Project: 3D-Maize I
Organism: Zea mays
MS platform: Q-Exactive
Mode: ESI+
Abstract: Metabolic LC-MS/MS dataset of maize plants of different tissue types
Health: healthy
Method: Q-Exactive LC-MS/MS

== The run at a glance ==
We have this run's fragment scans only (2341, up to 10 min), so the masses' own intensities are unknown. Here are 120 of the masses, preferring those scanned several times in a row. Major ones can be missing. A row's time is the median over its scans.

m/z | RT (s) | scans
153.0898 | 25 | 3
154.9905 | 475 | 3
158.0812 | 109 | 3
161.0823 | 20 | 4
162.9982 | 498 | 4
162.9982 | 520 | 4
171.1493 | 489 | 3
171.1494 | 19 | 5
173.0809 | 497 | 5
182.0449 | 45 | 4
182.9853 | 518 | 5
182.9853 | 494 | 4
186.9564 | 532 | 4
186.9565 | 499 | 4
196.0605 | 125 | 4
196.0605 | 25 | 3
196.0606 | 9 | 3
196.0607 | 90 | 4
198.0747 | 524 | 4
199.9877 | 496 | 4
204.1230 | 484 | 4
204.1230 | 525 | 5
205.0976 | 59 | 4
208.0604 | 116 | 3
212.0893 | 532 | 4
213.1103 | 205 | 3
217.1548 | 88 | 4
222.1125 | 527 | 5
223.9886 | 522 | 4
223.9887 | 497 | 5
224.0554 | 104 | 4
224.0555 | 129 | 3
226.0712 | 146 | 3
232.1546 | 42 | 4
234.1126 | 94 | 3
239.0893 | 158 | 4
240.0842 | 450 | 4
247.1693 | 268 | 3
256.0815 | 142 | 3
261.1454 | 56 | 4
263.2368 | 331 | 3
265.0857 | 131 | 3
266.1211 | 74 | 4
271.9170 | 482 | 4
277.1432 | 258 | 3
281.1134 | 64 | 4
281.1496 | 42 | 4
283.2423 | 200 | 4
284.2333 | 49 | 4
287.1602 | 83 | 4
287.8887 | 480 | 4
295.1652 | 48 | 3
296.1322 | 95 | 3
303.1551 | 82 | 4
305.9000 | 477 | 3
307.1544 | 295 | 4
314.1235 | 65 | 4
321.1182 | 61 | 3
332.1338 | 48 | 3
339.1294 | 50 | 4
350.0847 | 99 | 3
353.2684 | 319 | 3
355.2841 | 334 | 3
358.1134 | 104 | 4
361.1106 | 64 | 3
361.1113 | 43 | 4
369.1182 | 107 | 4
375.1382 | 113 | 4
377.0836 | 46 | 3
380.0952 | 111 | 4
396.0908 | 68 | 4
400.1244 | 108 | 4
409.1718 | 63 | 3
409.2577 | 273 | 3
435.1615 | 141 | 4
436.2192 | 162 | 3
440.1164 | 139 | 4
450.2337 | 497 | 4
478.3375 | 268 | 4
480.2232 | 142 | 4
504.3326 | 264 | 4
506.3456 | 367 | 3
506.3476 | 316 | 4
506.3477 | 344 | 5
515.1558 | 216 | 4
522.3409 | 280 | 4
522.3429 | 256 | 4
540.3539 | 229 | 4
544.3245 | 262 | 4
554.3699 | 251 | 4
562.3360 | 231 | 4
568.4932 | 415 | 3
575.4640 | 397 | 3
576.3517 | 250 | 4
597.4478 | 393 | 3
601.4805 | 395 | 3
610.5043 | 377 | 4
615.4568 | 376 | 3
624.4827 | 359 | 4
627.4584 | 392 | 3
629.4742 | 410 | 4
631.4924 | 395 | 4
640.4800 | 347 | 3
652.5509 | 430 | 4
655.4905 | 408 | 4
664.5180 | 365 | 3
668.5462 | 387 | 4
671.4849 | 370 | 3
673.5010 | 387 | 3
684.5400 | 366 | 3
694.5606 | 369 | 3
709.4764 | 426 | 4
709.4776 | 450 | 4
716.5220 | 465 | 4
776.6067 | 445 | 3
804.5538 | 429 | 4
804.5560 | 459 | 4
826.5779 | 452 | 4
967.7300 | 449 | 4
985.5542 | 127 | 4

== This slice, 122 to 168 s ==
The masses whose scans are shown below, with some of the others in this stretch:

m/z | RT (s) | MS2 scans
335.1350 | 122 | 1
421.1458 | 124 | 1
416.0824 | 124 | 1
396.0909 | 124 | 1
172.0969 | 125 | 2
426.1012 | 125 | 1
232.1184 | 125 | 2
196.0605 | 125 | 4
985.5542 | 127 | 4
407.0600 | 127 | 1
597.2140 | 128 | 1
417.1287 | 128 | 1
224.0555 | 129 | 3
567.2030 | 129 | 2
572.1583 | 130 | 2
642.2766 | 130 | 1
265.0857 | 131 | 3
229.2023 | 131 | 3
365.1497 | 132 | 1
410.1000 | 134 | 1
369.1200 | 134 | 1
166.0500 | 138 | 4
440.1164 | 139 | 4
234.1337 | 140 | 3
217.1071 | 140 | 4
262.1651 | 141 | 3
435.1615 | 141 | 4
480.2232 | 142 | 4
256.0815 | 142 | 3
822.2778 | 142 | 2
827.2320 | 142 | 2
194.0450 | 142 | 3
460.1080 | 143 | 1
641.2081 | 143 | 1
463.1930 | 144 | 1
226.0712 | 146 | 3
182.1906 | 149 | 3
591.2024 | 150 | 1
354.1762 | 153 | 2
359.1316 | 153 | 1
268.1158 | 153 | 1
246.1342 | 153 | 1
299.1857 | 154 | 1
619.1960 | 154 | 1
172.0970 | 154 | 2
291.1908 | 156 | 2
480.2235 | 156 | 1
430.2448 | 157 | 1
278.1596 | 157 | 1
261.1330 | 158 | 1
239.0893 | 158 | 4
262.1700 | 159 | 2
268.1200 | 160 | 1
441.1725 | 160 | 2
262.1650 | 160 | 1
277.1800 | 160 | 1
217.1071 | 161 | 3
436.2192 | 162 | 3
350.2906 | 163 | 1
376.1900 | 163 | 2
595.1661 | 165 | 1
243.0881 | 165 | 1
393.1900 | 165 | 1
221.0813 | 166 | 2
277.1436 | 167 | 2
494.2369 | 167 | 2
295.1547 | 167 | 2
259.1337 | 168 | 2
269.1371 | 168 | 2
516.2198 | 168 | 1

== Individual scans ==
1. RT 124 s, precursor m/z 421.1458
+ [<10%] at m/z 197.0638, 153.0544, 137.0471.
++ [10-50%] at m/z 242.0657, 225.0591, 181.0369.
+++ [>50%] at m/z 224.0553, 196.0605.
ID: [M+NH4]+ of C16H21NO11; probably COc1ccc2c(c1OC)OC(OC1OC(CO)C(O)C(O)C1O)C(=O)N2O or a near isomer. (p = 0.72). Likely class: Organooxygen compounds.
Fragment ions: m/z 153.0544 C8H9O3+ | m/z 181.0369 C8H7NO4+• | m/z 196.0605 C9H10NO4+ | m/z 224.0553 C10H10NO5+ (loss of C6H15NO6) | m/z 242.0657 C10H12NO6+ (loss of C6H13NO5)

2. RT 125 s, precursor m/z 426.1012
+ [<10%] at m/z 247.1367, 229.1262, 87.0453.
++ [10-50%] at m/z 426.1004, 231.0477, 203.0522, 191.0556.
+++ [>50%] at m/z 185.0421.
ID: Comes out with scan 1, and together they fit one molecule, C16H21NO11, as [M+NH4]+ there and [M+Na]+ here. So this ion is probably C16H21NNaO11+.
Fragment ions: m/z 185.0421 C6H10NaO5+ | m/z 191.0556 C7H11O6+ | m/z 203.0522 C6H12NaO6+ | m/z 231.0477 C7H12NaO7+ (loss of C9H9NO4) | m/z 426.1004 C16H21NNaO11+ precursor
Possible structures for C16H21NO11 [M+Na]+ (probability): 0.46 COc1ccc2c(c1OC)OC(OC1OC(CO)C(O)C(O)C1O)C(=O)N2O | 0.05 COc1ccc2c(c1)OC(O)(C1(O)C(O)OC(CO)C(O)C1O)C(=O)N2OC | 0.04 COc1cc2c(cc1OC)N(O)C(=O)C(OC1OC(CO)C(O)C(O)C1O)O2 (in silico) | 0.04 COc1c(CO)ccc2c1OC(OC1OC(CO)C(O)C(O)C1O)C(=O)N2O | 0.41 not listed

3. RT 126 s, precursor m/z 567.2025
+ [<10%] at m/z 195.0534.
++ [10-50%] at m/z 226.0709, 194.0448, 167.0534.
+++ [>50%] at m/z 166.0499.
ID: Ion C22H35N2O15+, likely [M+NH4]+ of C22H31NO15; structure open. (p = 0.99). Likely class: Benzoxazines.
Fragment ions: m/z 166.0499 C8H8NO3+ | m/z 194.0448 C9H8NO4+ | m/z 226.0709 C10H12NO5+
Possible structures for C22H31NO15 [M+NH4]+ (probability): 0.07 COc1ccc2c(c1)OC(OC1OC(CO)C(O)C(OC3OC(CO)C(O)C(O)C3O)C1O)C(=O)N2OC (in silico) | 0.05 COc1ccc2c(c1)OC(OC1OC(COC3OC(CO)C(O)C(O)C3O)C(O)C(O)C1O)C(=O)N2OC (in silico) | 0.04 COc1ccc2c(c1)OC(OC1OC(CO)C(OC3OC(CO)C(O)C(O)C3O)C(O)C1O)C(=O)N2OC (in silico) | 0.84 not listed

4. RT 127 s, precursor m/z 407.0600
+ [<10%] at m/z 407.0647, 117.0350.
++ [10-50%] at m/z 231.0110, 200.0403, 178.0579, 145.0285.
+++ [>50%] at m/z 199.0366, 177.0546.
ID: Ion C16H16NaO11+, likely [M+Na]+ of C16H16O11; structure open. (p = 0.99).
Fragment ions: m/z 145.0285 C9H5O2+ | m/z 177.0546 C10H9O3+ | m/z 199.0366 C10H8NaO3+ | m/z 231.0110 C6H8NaO8+ (loss of C10H8O3)
Possible structures for C16H16O11 [M+Na]+ (probability): 0.45 2-Feruloylhydroxycitric acid, COc1cc(C=CC(=O)OC(C(=O)O)C(O)(CC(=O)O)C(=O)O)ccc1O | 0.55 not listed

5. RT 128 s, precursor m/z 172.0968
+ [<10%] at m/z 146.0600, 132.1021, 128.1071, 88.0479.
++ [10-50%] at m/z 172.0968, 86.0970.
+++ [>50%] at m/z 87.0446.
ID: Ion formula C8H14NO3+; adduct and structure open. May be an in-source fragment. (p = 0.99).
Fragment ions: m/z 86.0970 C5H12N+ (loss of C3H2O3) | m/z 87.0446 C4H7O2+ (loss of C4H7NO) | m/z 128.1071 C7H14NO+ (loss of CO2) | m/z 172.0968 C8H14NO3+ precursor

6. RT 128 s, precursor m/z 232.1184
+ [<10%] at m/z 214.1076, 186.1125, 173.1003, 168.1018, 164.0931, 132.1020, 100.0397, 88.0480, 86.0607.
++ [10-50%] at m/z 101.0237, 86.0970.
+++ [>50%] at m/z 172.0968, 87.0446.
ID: Ion C10H18NO5+, likely [M+H]+ of C10H17NO5; structure open. (p = 0.93). Likely class: Carboxylic acids and derivatives.
Fragment ions: m/z 86.0607 C4H8NO+ (loss of C6H10O4) | m/z 86.0970 C5H12N+ (loss of C5H6O5) | m/z 87.0446 C4H7O2+ (loss of C6H11NO3) | m/z 100.0397 C4H6NO2+ (loss of C6H12O3) | m/z 101.0237 C4H5O3+ (loss of C6H13NO2) | m/z 132.1020 C6H14NO2+ (loss of C4H4O3) | m/z 168.1018 C9H14NO2+ (loss of CH2O2 + H2O) | m/z 172.0968 C8H14NO3+ (loss of C2H4O2) | m/z 186.1125 C9H16NO3+ (loss of CH2O2) | m/z 214.1076 C10H16NO4+ (loss of H2O)
Possible structures for C10H17NO5 [M+H]+ (probability): 0.51 2-[acetyl(2-acetyloxyethyl)amino]ethyl acetate, CC(=O)OCCN(CCOC(C)=O)C(C)=O | 0.49 not listed

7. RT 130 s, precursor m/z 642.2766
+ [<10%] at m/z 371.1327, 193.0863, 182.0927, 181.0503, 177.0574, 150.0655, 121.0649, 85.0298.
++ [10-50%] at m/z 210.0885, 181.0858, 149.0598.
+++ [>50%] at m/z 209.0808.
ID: Ion C30H44NO14+, likely [M+NH4]+ of C30H40O14; structure open. (p = 0.99).
Fragment ions: m/z 121.0649 C8H9O+ | m/z 149.0598 C9H9O2+ | m/z 181.0503 C9H9O4+ | m/z 181.0858 C10H13O3+ | m/z 193.0863 C11H13O3+ | m/z 209.0808 C11H13O4+ | m/z 210.0885 C11H14O4+•

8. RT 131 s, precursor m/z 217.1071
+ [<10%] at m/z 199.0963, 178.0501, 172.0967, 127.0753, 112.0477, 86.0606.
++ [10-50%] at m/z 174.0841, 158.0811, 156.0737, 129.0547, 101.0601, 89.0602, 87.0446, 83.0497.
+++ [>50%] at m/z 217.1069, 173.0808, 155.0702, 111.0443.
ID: Ion formula C10H17O5+; adduct and structure open. (p = 0.99).
Fragment ions: m/z 83.0497 C5H7O+ (loss of C5H10O4) | m/z 87.0446 C4H7O2+ (loss of C6H10O3) | m/z 89.0602 C4H9O2+ (loss of C6H8O3) | m/z 101.0601 C5H9O2+ (loss of C5H8O3) | m/z 111.0443 C6H7O2+ (loss of C4H10O3) | m/z 127.0753 C7H11O2+ (loss of C3H6O3) | m/z 129.0547 C6H9O3+ (loss of C4H8O2) | m/z 155.0702 C8H11O3+ (loss of C2H6O2) | m/z 173.0808 C8H13O4+ (loss of C2H4O) | m/z 199.0963 C10H15O4+ (loss of H2O) | m/z 217.1069 C10H17O5+ precursor

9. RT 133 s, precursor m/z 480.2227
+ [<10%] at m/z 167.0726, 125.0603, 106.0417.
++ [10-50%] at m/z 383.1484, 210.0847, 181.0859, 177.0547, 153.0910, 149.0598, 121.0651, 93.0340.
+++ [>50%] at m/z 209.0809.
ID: Ion C24H34NO9+, likely [M+NH4]+ of C24H30O9; structure open. (p = 0.96).
Fragment ions: m/z 93.0340 C6H5O+ | m/z 121.0651 C8H9O+ | m/z 125.0603 C7H9O2+ | m/z 149.0598 C9H9O2+ | m/z 153.0910 C9H13O2+ | m/z 177.0547 C10H9O3+ | m/z 181.0859 C10H13O3+ | m/z 209.0809 C11H13O4+ | m/z 383.1484 C22H23O6+

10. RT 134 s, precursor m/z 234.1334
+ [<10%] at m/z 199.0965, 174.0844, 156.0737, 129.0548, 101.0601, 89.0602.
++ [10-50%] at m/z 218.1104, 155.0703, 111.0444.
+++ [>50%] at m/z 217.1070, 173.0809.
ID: Ion formula C10H20NO5+; adduct and structure open. (p = 1.00).
Fragment ions: m/z 89.0602 C4H9O2+ (loss of C6H11NO3) | m/z 101.0601 C5H9O2+ (loss of C5H11NO3) | m/z 111.0444 C6H7O2+ | m/z 129.0548 C6H9O3+ (loss of C4H11NO2) | m/z 155.0703 C8H11O3+ | m/z 173.0809 C8H13O4+ (loss of C2H7NO) | m/z 199.0965 C10H15O4+ (loss of H2O + NH3) | m/z 217.1070 C10H17O5+ (loss of NH3)

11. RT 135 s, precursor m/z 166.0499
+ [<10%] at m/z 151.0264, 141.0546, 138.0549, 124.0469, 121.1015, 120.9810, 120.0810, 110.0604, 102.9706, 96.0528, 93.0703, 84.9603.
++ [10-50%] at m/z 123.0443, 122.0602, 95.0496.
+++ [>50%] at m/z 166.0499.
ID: Ion formula C8H8NO3+; adduct and structure open. (p = 1.00). Likely class: Benzoxazoles. May be an in-source fragment.
Fragment ions: m/z 95.0496 C6H7O+ (loss of C2HNO2) | m/z 110.0604 C6H8NO+ (loss of C2O2) | m/z 122.0602 C7H8NO+ (loss of CO2) | m/z 123.0443 C7H7O2+ (loss of HNCO) | m/z 138.0549 C7H8NO2+ (loss of CO) | m/z 151.0264 C7H5NO3+• | m/z 166.0499 C8H8NO3+ precursor

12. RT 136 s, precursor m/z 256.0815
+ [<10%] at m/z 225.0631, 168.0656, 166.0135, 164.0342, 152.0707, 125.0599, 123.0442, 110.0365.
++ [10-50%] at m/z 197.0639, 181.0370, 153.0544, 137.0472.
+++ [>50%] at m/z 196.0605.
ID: Ion C11H14NO6+, likely [M+H]+ of C11H13NO6; structure open. (p = 0.98).
Fragment ions: m/z 123.0442 C7H7O2+ (loss of C4H7NO4) | m/z 125.0599 C7H9O2+ (loss of C4H5NO4) | m/z 137.0472 C7H7NO2+• | m/z 152.0707 C8H10NO2+ (loss of C3H4O4) | m/z 153.0544 C8H9O3+ (loss of C3H5NO3) | m/z 164.0342 C8H6NO3+ (loss of C3H8O3) | m/z 166.0135 C7H4NO4+ (loss of C4H10O2) | m/z 168.0656 C8H10NO3+ (loss of C3H4O3) | m/z 181.0370 C8H7NO4+• | m/z 196.0605 C9H10NO4+ (loss of C2H4O2)

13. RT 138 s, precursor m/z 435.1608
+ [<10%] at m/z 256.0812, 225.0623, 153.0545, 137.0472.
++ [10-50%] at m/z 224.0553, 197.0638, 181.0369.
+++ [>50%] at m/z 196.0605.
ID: Ion C17H27N2O11+, likely [M+NH4]+ of C17H23NO11; structure open. (p = 0.95).
Fragment ions: m/z 153.0545 C8H9O3+ | m/z 181.0369 C8H7NO4+• | m/z 196.0605 C9H10NO4+ | m/z 224.0553 C10H10NO5+ | m/z 256.0812 C11H14NO6+ (loss of C6H13NO5)
Possible structures for C17H23NO11 [M+NH4]+ (probability): 0.48 HDM2BOA-glucoside, COc1ccc2c(c1OC)OC(OC1OC(CO)C(O)C(O)C1O)C(=O)N2OC | 0.52 not listed

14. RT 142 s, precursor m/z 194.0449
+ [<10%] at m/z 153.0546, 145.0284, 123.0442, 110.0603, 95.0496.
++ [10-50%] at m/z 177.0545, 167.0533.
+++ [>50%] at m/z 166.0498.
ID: Ion formula C9H8NO4+; adduct and structure open. (p = 1.00).
Fragment ions: m/z 95.0496 C6H7O+ (loss of C3HNO3) | m/z 110.0603 C6H8NO+ (loss of C3O3) | m/z 123.0442 C7H7O2+ (loss of C2HNO2) | m/z 166.0498 C8H8NO3+ (loss of CO)

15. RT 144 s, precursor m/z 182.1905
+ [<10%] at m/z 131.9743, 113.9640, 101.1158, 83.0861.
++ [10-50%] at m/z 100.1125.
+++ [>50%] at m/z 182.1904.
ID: Ion formula C12H24N+; adduct and structure open. (p = 1.00). Likely class: Organonitrogen compounds.
Fragment ions: m/z 83.0861 C6H11+ (loss of C6H13N) | m/z 100.1125 C6H14N+ (loss of C6H10) | m/z 182.1904 C12H24N+ precursor

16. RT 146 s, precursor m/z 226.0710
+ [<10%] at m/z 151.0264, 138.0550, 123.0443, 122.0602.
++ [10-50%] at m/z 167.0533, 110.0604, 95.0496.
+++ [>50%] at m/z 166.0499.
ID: Ion formula C10H12NO5+; adduct and structure open. (p = 1.00).
Fragment ions: m/z 95.0496 C6H7O+ (loss of C4H5NO4) | m/z 110.0604 C6H8NO+ (loss of C4H4O4) | m/z 122.0602 C7H8NO+ (loss of C3H4O4) | m/z 123.0443 C7H7O2+ (loss of C3H5NO3) | m/z 138.0550 C7H8NO2+ (loss of C3H4O3) | m/z 166.0499 C8H8NO3+ (loss of C2H4O2)

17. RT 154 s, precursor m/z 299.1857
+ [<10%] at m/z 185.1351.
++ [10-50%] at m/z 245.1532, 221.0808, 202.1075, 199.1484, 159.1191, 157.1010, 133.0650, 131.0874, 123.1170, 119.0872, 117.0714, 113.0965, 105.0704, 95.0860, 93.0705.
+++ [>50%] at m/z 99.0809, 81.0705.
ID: Best ion formula, uncertain: C16H27O5+. (p = 0.81).
Fragment ions: m/z 81.0705 C6H9+ | m/z 93.0705 C7H9+ | m/z 95.0860 C7H11+ | m/z 99.0809 C6H11O+ | m/z 105.0704 C8H9+ (loss of C8H18O5) | m/z 113.0965 C7H13O+ (loss of C9H14O4) | m/z 133.0650 C9H9O+ | m/z 157.1010 C12H13+ | m/z 199.1484 C15H19+ | m/z 245.1532 C16H21O2+ (loss of 3 H2O)

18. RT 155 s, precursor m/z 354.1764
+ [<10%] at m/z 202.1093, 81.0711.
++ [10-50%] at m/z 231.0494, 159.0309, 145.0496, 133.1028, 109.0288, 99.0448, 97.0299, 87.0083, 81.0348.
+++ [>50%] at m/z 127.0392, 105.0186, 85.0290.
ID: Ion C14H28NO9+, likely [M+NH4]+ of C14H24O9; structure open. (p = 0.98). Likely class: Fatty Acyls.
Fragment ions: m/z 85.0290 C4H5O2+ | m/z 87.0083 C3H3O3+ | m/z 99.0448 C5H7O2+ | m/z 105.0186 C3H5O4+ | m/z 109.0288 C6H5O2+ | m/z 127.0392 C6H7O3+ | m/z 145.0496 C6H9O4+
Possible structures for C14H24O9 [M+NH4]+ (probability): 0.07 CC(C)CCOC1OC(COC(=O)CC(=O)O)C(O)C(O)C1O (in silico) | 0.05 CCCCCOC1OC(COC(=O)CC(=O)O)C(O)C(O)C1O (in silico) | 0.88 not listed

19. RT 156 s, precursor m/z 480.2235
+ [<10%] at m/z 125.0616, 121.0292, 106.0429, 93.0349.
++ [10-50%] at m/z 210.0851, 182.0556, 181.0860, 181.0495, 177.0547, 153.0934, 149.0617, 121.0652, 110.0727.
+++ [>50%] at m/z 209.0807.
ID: Ion C24H34NO9+, likely [M+NH4]+ of C24H30O9; structure open. (p = 0.94).
Fragment ions: m/z 121.0292 C7H5O2+ | m/z 121.0652 C8H9O+ | m/z 177.0547 C10H9O3+ | m/z 181.0495 C9H9O4+ | m/z 181.0860 C10H13O3+ | m/z 209.0807 C11H13O4+

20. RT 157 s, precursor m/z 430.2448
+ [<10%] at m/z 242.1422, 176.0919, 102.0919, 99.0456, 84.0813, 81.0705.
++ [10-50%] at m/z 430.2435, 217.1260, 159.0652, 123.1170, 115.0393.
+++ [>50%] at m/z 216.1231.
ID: Likely COC(=O)CCC(=O)OCCN1C(C)(C)CC(OC(=O)CCC(=O)OC)CC1(C)C (C21H35NO8, [M+H]+). (p = 0.78). Likely class: Carboxylic acids and derivatives.
Fragment ions: m/z 81.0705 C6H9+ | m/z 84.0813 C5H10N+ tetrahydropyridinium (piperidine type) | m/z 102.0919 C5H12NO+ | m/z 115.0393 C5H7O3+ (piece *C(=O)CCC(=O)OC) | m/z 159.0652 C7H11O4+ (piece *CCOC(=O)CCC(=O)OC) | m/z 176.0919 C7H14NO4+ | m/z 216.1231 C10H18NO4+ | m/z 430.2435 C21H36NO8+ precursor
Possible structures for C21H35NO8 [M+H]+ (probability): 0.78 COC(=O)CCC(=O)OCCN1C(C)(C)CC(OC(=O)CCC(=O)OC)CC1(C)C | 0.22 not listed

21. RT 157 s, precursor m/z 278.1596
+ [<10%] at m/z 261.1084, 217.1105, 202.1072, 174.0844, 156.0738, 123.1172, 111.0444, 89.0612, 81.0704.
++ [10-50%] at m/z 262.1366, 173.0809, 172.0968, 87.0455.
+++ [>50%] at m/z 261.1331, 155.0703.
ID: [M+NH4]+ of C12H20O6; best candidate, uncertain: 1,4,7,10-tetraoxacyclohexadecane-11,16-dione, O=C1CCCCC(=O)OCCOCCOCCO1. (p = 0.60).
Fragment ions: m/z 81.0704 C6H9+ (loss of C6H15NO6) | m/z 111.0444 C6H7O2+ | m/z 172.0968 C8H14NO3+ (loss of C4H10O3) | m/z 173.0809 C8H13O4+ (loss of C4H11NO2) | m/z 202.1072 C9H16NO4+ (loss of C3H8O2) | m/z 261.1331 C12H21O6+ (loss of NH3)
Possible structures for C12H20O6 [M+NH4]+ (probability): 0.60 1,4,7,10-tetraoxacyclohexadecane-11,16-dione, O=C1CCCCC(=O)OCCOCCOCCO1 | 0.40 not listed

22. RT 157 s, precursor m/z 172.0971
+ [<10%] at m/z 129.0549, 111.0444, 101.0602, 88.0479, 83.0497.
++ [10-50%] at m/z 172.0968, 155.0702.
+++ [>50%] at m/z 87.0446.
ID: Ion formula C8H14NO3+; adduct and structure open. (p = 0.99).
Fragment ions: m/z 83.0497 C5H7O+ (loss of C3H7NO2) | m/z 87.0446 C4H7O2+ (loss of C4H7NO) | m/z 101.0602 C5H9O2+ (loss of C3H5NO) | m/z 111.0444 C6H7O2+ (loss of C2H7NO) | m/z 129.0549 C6H9O3+ (loss of C2H5N) | m/z 155.0702 C8H11O3+ (loss of NH3) | m/z 172.0968 C8H14NO3+ precursor

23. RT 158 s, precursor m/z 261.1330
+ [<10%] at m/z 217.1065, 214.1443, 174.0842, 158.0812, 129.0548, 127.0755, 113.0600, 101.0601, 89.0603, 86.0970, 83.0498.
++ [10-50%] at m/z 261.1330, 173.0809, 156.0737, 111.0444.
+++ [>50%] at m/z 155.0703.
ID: Appears at about the same time as scan 21, and together they fit one molecule, C12H20O6, as [M+NH4]+ there and [M+H]+ here. [M+H]+ of C12H20O6; best candidate, uncertain: 1,4,7,10-tetraoxacyclohexadecane-11,16-dione, O=C1CCCCC(=O)OCCOCCOCCO1. (p = 0.52).
Fragment ions: m/z 83.0498 C5H7O+ (loss of C7H14O5) | m/z 89.0603 C4H9O2+ (loss of C8H12O4) | m/z 101.0601 C5H9O2+ (loss of C7H12O4) | m/z 111.0444 C6H7O2+ (loss of C6H14O4) | m/z 113.0600 C6H9O2+ (loss of C6H12O4) | m/z 127.0755 C7H11O2+ (loss of C5H10O4) | m/z 129.0548 C6H9O3+ (loss of C6H12O3) | m/z 155.0703 C8H11O3+ (loss of C4H10O3) | m/z 173.0809 C8H13O4+ (loss of C4H8O2) | m/z 261.1330 C12H21O6+ precursor
Possible structures for C12H20O6 [M+H]+ (probability): 0.52 1,4,7,10-tetraoxacyclohexadecane-11,16-dione, O=C1CCCCC(=O)OCCOCCOCCO1 | 0.48 not listed

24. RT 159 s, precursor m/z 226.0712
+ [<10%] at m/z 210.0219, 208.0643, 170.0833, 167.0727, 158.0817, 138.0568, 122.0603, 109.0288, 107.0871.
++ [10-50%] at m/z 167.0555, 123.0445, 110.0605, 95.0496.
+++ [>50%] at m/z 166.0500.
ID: Ion C10H12NO5+, likely [M+H]+ of C10H11NO5; structure open. (p = 0.94).
Fragment ions: m/z 95.0496 C6H7O+ (loss of C4H5NO4) | m/z 109.0288 C6H5O2+ (loss of C4H7NO3) | m/z 110.0605 C6H8NO+ (loss of C4H4O4) | m/z 122.0603 C7H8NO+ (loss of C3H4O4) | m/z 123.0445 C7H7O2+ (loss of C3H5NO3) | m/z 166.0500 C8H8NO3+ (loss of C2H4O2)

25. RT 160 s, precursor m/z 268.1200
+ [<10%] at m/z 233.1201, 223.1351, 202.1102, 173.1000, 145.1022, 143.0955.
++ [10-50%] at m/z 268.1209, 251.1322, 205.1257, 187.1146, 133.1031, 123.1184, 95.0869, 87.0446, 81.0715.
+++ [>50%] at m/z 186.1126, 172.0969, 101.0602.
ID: Best ion formula, uncertain: C13H18NO5+. (p = 0.65).
Fragment ions: m/z 87.0446 C4H7O2+ (loss of C9H11NO3) | m/z 101.0602 C5H9O2+ (loss of C8H9NO3) | m/z 145.1022 C11H13+ (loss of C2H5NO5) | m/z 172.0969 C8H14NO3+ (loss of C5H4O2) | m/z 186.1126 C9H16NO3+ (loss of C4H2O2) | m/z 268.1209 C13H18NO5+ precursor

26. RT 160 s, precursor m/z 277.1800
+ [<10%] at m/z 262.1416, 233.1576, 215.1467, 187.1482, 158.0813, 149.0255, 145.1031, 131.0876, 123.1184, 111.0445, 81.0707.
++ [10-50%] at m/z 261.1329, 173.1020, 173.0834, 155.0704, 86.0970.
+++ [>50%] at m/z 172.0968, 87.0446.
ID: Small ions: 155.0704 C8H11O3+, 111.0445 C6H7O2+, 87.0446 C4H7O2+, 86.0970 C5H12N+, 81.0707 C6H9+.

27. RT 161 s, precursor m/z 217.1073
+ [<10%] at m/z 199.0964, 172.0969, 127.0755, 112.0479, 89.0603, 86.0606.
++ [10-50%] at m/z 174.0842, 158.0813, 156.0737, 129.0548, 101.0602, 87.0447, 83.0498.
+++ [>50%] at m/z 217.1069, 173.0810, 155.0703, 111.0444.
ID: Ion formula C10H17O5+; adduct and structure open. (p = 0.99).
Fragment ions: m/z 83.0498 C5H7O+ (loss of C5H10O4) | m/z 87.0447 C4H7O2+ (loss of C6H10O3) | m/z 89.0603 C4H9O2+ (loss of C6H8O3) | m/z 101.0602 C5H9O2+ (loss of C5H8O3) | m/z 111.0444 C6H7O2+ (loss of C4H10O3) | m/z 127.0755 C7H11O2+ (loss of C3H6O3) | m/z 129.0548 C6H9O3+ (loss of C4H8O2) | m/z 155.0703 C8H11O3+ (loss of C2H6O2) | m/z 173.0810 C8H13O4+ (loss of C2H4O) | m/z 199.0964 C10H15O4+ (loss of H2O) | m/z 217.1069 C10H17O5+ precursor

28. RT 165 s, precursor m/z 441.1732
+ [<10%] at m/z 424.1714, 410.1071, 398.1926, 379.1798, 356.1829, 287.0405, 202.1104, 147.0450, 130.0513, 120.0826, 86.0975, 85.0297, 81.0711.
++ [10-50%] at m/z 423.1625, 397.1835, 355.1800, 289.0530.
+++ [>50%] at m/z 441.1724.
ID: Ion C19H30NaO10+, likely [M+Na]+ of C19H30O10; structure open. (p = 0.94).
Fragment ions: m/z 81.0711 C6H9+ | m/z 147.0450 C9H7O2+ | m/z 287.0405 C11H11O9+ | m/z 289.0530 C9H14NaO9+ (loss of C10H16O) | m/z 397.1835 C18H30NaO8+ (loss of CO2) | m/z 423.1625 C19H28NaO9+ (loss of H2O) | m/z 441.1724 C19H30NaO10+ precursor
Possible structures for C19H30O10 [M+Na]+ (probability): 0.09 CC(C)C1=CC(OC2OC(COC(=O)CC(=O)O)C(O)C(O)C2O)C(C)(O)CC1 | 0.04 C=CC(C)(O)CCC=C(C)COC1OC(COC(=O)CC(=O)O)C(O)C(O)C1O (in silico) | 0.87 not listed

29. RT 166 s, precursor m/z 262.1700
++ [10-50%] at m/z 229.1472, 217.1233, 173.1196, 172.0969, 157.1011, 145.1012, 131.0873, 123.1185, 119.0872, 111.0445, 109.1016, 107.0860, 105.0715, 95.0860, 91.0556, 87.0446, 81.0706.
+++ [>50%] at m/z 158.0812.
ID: Small ions: 109.1016 C8H13+, 95.0860 C7H11+, 81.0706 C6H9+.

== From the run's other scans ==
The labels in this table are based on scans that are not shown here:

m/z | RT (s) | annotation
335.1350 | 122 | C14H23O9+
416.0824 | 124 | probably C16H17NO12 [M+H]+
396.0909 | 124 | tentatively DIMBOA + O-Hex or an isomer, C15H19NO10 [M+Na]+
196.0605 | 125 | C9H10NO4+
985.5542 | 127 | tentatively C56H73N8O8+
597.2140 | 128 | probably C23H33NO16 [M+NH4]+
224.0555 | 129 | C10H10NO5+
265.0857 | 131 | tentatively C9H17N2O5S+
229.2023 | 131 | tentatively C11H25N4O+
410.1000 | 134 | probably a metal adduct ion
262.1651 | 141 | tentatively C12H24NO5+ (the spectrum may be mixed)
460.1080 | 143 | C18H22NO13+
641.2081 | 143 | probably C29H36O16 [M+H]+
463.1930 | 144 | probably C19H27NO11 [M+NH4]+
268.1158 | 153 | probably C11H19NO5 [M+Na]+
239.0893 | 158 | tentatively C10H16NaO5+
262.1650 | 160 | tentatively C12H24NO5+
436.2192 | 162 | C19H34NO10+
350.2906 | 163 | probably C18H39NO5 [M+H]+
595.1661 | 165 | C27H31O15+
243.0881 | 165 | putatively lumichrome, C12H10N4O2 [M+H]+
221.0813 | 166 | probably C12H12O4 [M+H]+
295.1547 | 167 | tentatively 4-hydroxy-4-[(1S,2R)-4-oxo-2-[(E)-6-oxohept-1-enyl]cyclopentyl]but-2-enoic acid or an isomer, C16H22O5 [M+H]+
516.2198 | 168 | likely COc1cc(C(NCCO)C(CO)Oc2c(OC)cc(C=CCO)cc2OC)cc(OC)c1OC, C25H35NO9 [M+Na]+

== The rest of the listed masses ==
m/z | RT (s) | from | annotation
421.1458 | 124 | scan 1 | likely COc1ccc2c(c1OC)OC(OC1OC(CO)C(O)C(O)C1O)C(=O)N2O or an isomer, C16H21NO11 [M+NH4]+
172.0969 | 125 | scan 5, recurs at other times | C8H14NO3+ (perhaps background, or a peak's tail)
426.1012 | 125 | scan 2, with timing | probably [M+Na]+ of the molecule that gives 421.1458 (C16H21NO11)
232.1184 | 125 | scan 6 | probably C10H17NO5 [M+H]+
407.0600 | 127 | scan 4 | probably C16H16O11 [M+Na]+
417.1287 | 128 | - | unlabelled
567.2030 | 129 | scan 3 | probably C22H31NO15 [M+NH4]+
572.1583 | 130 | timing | probably [M+Na]+ of the molecule that gives 567.2030 (C22H31NO15)
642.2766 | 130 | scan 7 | probably C30H40O14 [M+NH4]+
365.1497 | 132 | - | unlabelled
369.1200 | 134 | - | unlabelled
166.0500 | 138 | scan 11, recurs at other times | C8H8NO3+ (perhaps background, or a peak's tail)
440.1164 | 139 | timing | probably [M+Na]+ of the molecule that gives 435.1615 (C17H23NO11)
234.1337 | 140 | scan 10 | C10H20NO5+
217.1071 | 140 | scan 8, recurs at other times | C10H17O5+ (perhaps background, or a peak's tail)
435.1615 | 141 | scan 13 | probably C17H23NO11 [M+NH4]+
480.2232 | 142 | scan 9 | probably C24H30O9 [M+NH4]+
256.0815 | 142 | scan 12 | probably C11H13NO6 [M+H]+
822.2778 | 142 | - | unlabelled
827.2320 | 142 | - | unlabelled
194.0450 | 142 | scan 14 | C9H8NO4+
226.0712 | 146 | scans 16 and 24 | probably C10H11NO5 [M+H]+
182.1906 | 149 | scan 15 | C12H24N+
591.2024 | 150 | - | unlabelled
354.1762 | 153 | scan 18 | probably C14H24O9 [M+NH4]+
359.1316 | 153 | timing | probably [M+Na]+ of the molecule that gives 354.1762 (C14H24O9)
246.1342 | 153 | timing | probably [M+H]+ of the molecule that gives 268.1158 (C11H19NO5)
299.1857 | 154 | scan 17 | tentatively C16H27O5+
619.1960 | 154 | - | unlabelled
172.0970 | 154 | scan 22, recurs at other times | C8H14NO3+ (perhaps background, or a peak's tail)
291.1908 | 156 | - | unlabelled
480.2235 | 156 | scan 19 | probably C24H30O9 [M+NH4]+
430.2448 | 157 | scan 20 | likely COC(=O)CCC(=O)OCCN1C(C)(C)CC(OC(=O)CCC(=O)OC)CC1(C)C, C21H35NO8 [M+H]+, usually a lab contaminant
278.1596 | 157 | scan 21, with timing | probably [M+NH4]+ of the molecule that gives 261.1330 (tentatively 1,4,7,10-tetraoxacyclohexadecane-11,16-dione), usually a lab contaminant
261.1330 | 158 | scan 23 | tentatively 1,4,7,10-tetraoxacyclohexadecane-11,16-dione, C12H20O6 [M+H]+, usually a lab contaminant
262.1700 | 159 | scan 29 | unlabelled
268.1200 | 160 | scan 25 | tentatively C13H18NO5+
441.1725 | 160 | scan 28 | probably C19H30O10 [M+Na]+
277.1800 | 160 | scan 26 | unlabelled
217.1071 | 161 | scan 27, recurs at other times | C10H17O5+ (perhaps background, or a peak's tail)
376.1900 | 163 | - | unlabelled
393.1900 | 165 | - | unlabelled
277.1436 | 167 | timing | probably [M+H-H2O]+ of the molecule that gives 295.1547 (C16H22O5)
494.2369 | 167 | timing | probably [M+H]+ of the molecule that gives 516.2198 (C25H35NO9)
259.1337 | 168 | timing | probably [M+H-2H2O]+ of the molecule that gives 295.1547 (C16H22O5)
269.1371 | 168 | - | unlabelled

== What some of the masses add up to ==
- At 124 s, 2 masses probably come from one molecule, likely COc1ccc2c(c1OC)OC(OC1OC(CO)C(O)C(O)C1O)C(=O)N2O or an isomer (C16H21NO11): 421.1458 [M+NH4]+ and 426.1012 [M+Na]+.
- At 129 s, 2 masses probably come from one molecule, C22H31NO15: 567.2030 [M+NH4]+ and 572.1583 [M+Na]+.
- At 141 s, 2 masses probably come from one molecule, C17H23NO11: 435.1615 [M+NH4]+ and 440.1164 [M+Na]+.
- At 153 s, 2 masses probably come from one molecule, C14H24O9: 354.1762 [M+NH4]+ and 359.1316 [M+Na]+.
- At 153 s, 2 masses probably come from one molecule, C11H19NO5: 268.1158 [M+Na]+ and 246.1342 [M+H]+.
- At 158 s, 2 masses probably come from one molecule, tentatively 1,4,7,10-tetraoxacyclohexadecane-11,16-dione (C12H20O6), usually a lab contaminant: 261.1330 [M+H]+ and 278.1596 [M+NH4]+.
- At 167 s, 3 masses probably come from one molecule, tentatively 4-hydroxy-4-[(1S,2R)-4-oxo-2-[(E)-6-oxohept-1-enyl]cyclopentyl]but-2-enoic acid or an isomer (C16H22O5): 295.1547 [M+H]+, 277.1436 [M+H-H2O]+ and 259.1337 [M+H-2H2O]+.
- At 168 s, 2 masses probably come from one molecule, likely COc1cc(C(NCCO)C(CO)Oc2c(OC)cc(C=CCO)cc2OC)cc(OC)c1OC (C25H35NO9): 516.2198 [M+Na]+ and 494.2369 [M+H]+.